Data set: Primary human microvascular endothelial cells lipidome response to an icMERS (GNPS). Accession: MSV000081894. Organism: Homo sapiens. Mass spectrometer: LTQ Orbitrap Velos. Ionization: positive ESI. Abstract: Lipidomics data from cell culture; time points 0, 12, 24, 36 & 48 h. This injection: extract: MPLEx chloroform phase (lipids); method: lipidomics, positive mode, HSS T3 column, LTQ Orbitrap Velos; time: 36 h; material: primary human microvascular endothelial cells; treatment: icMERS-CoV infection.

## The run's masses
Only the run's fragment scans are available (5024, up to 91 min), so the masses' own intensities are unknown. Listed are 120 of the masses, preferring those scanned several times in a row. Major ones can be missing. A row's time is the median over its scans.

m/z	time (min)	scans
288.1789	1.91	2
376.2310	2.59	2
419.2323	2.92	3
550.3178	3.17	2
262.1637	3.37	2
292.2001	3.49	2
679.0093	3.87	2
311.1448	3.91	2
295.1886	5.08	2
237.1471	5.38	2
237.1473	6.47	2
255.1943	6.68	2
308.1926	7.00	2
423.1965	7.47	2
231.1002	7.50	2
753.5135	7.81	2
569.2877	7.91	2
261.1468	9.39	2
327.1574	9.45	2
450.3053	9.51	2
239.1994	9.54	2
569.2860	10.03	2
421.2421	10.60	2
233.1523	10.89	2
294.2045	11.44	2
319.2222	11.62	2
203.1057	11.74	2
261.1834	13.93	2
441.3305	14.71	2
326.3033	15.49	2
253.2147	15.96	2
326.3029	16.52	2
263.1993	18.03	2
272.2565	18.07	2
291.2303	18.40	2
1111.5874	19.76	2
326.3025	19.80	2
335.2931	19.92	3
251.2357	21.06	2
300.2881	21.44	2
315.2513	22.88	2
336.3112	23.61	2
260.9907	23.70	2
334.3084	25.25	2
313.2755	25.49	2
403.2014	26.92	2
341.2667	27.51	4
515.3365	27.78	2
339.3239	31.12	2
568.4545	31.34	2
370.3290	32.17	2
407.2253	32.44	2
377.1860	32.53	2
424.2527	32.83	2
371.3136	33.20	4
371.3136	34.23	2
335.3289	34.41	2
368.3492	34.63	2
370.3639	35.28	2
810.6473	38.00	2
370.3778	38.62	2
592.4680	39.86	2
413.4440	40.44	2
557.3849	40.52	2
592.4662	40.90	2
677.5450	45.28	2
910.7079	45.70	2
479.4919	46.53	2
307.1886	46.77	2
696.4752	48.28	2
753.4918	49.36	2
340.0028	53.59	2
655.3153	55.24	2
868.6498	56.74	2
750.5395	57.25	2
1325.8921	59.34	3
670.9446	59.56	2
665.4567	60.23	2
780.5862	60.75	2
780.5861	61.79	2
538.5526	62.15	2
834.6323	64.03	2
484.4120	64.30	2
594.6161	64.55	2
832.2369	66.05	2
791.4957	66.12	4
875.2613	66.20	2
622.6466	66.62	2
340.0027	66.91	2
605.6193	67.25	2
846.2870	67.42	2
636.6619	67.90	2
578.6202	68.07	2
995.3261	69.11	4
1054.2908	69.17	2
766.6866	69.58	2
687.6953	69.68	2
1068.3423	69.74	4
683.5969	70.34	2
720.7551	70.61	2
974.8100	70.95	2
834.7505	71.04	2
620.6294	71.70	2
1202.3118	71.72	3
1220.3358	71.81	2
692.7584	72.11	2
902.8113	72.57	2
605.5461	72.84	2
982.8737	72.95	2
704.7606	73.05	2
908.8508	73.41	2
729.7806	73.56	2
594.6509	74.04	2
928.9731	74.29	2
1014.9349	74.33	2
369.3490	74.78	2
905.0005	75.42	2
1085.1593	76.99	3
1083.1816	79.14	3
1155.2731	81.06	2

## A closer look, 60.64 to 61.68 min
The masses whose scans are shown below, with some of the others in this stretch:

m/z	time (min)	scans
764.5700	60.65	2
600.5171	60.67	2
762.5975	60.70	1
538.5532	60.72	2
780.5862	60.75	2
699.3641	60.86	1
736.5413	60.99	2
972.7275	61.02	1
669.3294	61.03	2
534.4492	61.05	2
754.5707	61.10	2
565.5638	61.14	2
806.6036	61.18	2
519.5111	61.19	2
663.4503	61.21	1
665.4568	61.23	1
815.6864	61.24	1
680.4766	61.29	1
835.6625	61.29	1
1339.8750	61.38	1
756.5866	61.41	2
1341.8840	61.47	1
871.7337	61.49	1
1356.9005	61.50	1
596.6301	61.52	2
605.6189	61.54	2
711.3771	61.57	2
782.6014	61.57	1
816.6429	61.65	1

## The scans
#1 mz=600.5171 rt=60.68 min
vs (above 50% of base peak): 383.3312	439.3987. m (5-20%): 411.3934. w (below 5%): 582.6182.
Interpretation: Ion formula probably C35H70NO6+. A better scan would help confirm this. Much of the strong signal is not assigned to this ion.

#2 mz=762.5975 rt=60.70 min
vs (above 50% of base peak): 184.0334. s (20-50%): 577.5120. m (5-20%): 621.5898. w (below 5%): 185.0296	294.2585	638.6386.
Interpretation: Ion formula probably C42H85NO8P+. A better scan would help confirm this.

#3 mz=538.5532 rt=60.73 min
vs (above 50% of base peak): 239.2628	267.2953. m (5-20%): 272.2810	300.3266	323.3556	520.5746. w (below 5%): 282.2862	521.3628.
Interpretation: The ion is C35H72NO2+. A better scan would help confirm this.

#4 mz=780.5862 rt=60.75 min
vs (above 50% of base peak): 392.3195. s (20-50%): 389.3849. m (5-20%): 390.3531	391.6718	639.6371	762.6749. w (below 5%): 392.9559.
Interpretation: The ion is C45H83NO7P+. A better scan would help confirm this.

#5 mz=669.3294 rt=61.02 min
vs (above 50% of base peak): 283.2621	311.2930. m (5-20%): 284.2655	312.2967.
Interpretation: Candidate ion formulas, none certain: C30H53O16+ 0.66. The first would be C30H52O16 as [M+H]+. If C30H53O16+: assigned product ions: 311.2930 C20H39O2+, 283.2621 C18H35O2+.

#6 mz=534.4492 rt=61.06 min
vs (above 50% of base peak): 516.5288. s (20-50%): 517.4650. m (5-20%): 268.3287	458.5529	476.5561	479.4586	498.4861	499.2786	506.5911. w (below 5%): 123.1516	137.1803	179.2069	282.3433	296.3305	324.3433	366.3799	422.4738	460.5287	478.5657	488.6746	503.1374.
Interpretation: The ion is C33H60NO4+. A better scan would help confirm this.

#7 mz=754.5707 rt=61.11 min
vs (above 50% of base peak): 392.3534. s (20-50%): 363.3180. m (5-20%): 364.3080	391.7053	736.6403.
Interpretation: The ion is C43H81NO7P+. A better scan would help confirm this.

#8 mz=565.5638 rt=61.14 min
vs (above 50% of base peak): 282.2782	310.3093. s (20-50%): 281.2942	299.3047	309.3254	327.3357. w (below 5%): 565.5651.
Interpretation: Likely N-[2-(hexadecanoylamino)ethyl]octadecanamide, CCCCCCCCCCCCCCCCCC(=O)NCCNC(=O)CCCCCCCCCCCCCCC or a close isomer (C36H72N2O2, [M+H]+). Likely class: Fatty Acyls.
Peak formulas, by exact mass:
281.2942 C18H37N2+
282.2782 C18H36NO+
299.3047 C18H39N2O+
309.3254 C20H41N2+
310.3093 C20H40NO+
327.3357 C20H43N2O+
565.5651 precursor

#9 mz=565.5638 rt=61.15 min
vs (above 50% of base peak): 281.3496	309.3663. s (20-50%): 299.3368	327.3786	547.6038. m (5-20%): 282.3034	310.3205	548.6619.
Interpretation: The ion is C36H73N2O2+. A better scan would help confirm this. Much of the strong signal is not assigned to this ion.

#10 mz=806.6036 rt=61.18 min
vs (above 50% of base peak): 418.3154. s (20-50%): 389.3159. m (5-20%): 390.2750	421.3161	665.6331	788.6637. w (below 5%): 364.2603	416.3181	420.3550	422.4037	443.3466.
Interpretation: The ion is C47H85NO7P+. A better scan would help confirm this.

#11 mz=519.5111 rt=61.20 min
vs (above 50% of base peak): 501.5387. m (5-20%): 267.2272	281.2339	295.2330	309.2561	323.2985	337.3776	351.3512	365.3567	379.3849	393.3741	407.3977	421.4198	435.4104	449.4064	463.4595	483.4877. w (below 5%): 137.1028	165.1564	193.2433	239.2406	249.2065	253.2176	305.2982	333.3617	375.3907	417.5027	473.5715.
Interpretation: Ion formula probably C35H67O2+. A better scan would help confirm this. Much of the strong signal is not assigned to this ion.

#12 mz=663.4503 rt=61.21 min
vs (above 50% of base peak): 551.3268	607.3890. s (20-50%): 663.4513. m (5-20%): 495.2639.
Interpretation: [M+H]+ of C42H63O4P, probably Tris(2,4-di-tert-butylphenyl)phosphate, CC(C)(C)c1ccc(OP(=O)(Oc2ccc(C(C)(C)C)cc2C(C)(C)C)Oc2ccc(C(C)(C)C)cc2C(C)(C)C)c(C(C)(C)C)c1.
Peak formulas, by exact mass:
495.2639 C30H40O4P+ (C12H24 lost)
551.3268 C34H48O4P+ (C8H16 lost)
607.3890 C38H56O4P+ (C4H8 lost)
663.4513 precursor
Candidates for C42H63O4P [M+H]+, with the chance of each:
Tris(2,4-di-tert-butylphenyl)phosphate, CC(C)(C)c1ccc(OP(=O)(Oc2ccc(C(C)(C)C)cc2C(C)(C)C)Oc2ccc(C(C)(C)C)cc2C(C)(C)C)c(C(C)(C)C)c1: 78%
not listed: 22%

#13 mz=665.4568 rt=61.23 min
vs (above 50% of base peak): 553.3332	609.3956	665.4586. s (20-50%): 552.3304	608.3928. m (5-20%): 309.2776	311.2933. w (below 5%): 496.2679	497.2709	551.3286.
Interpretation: Ion formula probably C42H64O4P+. What was isolated is the M+2 isotope of that ion.

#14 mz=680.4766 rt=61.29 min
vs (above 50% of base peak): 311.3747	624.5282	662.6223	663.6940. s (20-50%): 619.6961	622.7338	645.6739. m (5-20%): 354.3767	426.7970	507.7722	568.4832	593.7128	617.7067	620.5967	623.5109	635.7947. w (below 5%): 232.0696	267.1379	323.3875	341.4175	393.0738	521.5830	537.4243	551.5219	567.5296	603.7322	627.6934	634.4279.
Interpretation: Ion formula probably C42H67NO4P+. This ion alone may not settle the call. Much of the strong signal is not assigned to this ion.

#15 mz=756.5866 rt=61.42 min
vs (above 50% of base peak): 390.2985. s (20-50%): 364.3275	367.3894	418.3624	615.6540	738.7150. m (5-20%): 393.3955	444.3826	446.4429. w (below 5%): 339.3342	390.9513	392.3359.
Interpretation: Ion formula probably C43H83NO7P+. A better scan would help confirm this.

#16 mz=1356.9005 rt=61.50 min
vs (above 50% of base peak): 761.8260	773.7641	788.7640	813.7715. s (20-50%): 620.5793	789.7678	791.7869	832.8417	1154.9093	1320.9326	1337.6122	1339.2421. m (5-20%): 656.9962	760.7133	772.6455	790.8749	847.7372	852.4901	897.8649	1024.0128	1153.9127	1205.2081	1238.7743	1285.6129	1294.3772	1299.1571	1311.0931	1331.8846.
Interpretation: Ion formula probably C68H130N3O23+. This ion alone may not settle the call. Much of the strong signal is not assigned to this ion.

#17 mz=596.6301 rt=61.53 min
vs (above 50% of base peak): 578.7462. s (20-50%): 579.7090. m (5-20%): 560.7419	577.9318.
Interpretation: Ion formula probably C39H82NO2+. A better scan would help confirm this.

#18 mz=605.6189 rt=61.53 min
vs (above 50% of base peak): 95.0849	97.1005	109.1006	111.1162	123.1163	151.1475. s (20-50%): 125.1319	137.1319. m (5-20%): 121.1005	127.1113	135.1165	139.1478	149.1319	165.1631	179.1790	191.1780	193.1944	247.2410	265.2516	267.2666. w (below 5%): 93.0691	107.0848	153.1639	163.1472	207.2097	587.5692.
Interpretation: Ion C41H81O2+, likely [M+H]+ of C41H80O2; structure open.
Peak formulas, by exact mass:
95.0849 C7H11+
97.1005 C7H13+
109.1006 C8H13+
111.1162 C8H15+
121.1005 C9H13+
123.1163 C9H15+
125.1319 C9H17+
127.1113 C8H15O+
135.1165 C10H15+
137.1319 C10H17+
139.1478 C10H19+
149.1319 C11H17+
151.1475 C11H19+
165.1631 C12H21+
179.1790 C13H23+
191.1780 C14H23+
193.1944 C14H25+
207.2097 C15H27+
247.2410 C18H31+
265.2516 C18H33O+
267.2666 C18H35O+

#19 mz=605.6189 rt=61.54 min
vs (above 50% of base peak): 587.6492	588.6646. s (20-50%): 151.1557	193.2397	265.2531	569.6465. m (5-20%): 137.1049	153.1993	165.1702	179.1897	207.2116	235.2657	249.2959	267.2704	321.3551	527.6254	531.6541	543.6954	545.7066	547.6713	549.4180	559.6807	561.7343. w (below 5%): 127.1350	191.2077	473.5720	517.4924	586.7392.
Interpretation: Ion formula probably C41H81O2+. A better scan would help confirm this.

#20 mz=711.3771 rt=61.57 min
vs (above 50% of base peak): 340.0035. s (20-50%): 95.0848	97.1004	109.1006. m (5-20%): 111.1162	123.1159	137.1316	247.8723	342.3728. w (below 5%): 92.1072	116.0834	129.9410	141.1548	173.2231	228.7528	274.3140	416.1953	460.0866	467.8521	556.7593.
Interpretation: Small ions: 137.1316 C10H17+, 123.1159 C9H15+, 111.1162 C8H15+, 109.1006 C8H13+, 97.1004 C7H13+, 95.0848 C7H11+.

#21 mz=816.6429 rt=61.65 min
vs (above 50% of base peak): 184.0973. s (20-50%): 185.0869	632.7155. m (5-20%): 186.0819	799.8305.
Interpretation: Ion formula probably C46H91NO8P+.

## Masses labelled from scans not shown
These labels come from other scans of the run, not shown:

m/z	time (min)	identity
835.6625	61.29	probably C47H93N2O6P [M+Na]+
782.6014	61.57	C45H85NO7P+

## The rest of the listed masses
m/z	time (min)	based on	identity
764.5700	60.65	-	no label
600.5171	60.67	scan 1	tentatively C35H70NO6+ (the spectrum may be mixed)
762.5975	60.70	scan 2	tentatively C42H85NO8P+
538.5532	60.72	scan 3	probably C35H72NO2+
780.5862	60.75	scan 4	probably C45H83NO7P+
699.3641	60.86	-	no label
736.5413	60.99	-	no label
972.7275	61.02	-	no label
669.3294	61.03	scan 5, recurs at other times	no label (perhaps background, or a peak's tail)
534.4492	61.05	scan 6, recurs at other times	probably C33H60NO4+ (perhaps background, or a peak's tail)
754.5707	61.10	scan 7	probably C43H81NO7P+
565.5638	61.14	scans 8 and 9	likely N-[2-(hexadecanoylamino)ethyl]octadecanamide or an isomer, C36H72N2O2 [M+H]+, usually a lab contaminant
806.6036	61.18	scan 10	probably C47H85NO7P+
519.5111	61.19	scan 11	tentatively C35H67O2+ (the spectrum may be mixed)
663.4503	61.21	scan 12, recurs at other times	likely Tris(2,4-di-tert-butylphenyl)phosphate, C42H63O4P [M+H]+, usually a lab contaminant (perhaps background, or a peak's tail)
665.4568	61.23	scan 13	perhaps an isotope peak of C42H64O4P+
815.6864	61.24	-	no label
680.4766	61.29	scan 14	tentatively C42H67NO4P+ (the spectrum may be mixed)
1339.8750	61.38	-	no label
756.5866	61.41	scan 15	tentatively C43H83NO7P+
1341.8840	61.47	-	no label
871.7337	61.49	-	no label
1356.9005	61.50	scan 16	tentatively C68H130N3O23+ (the spectrum may be mixed)
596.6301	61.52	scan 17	tentatively C39H82NO2+
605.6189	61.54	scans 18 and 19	probably C41H80O2 [M+H]+
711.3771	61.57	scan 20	no label
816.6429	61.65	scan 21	tentatively C46H91NO8P+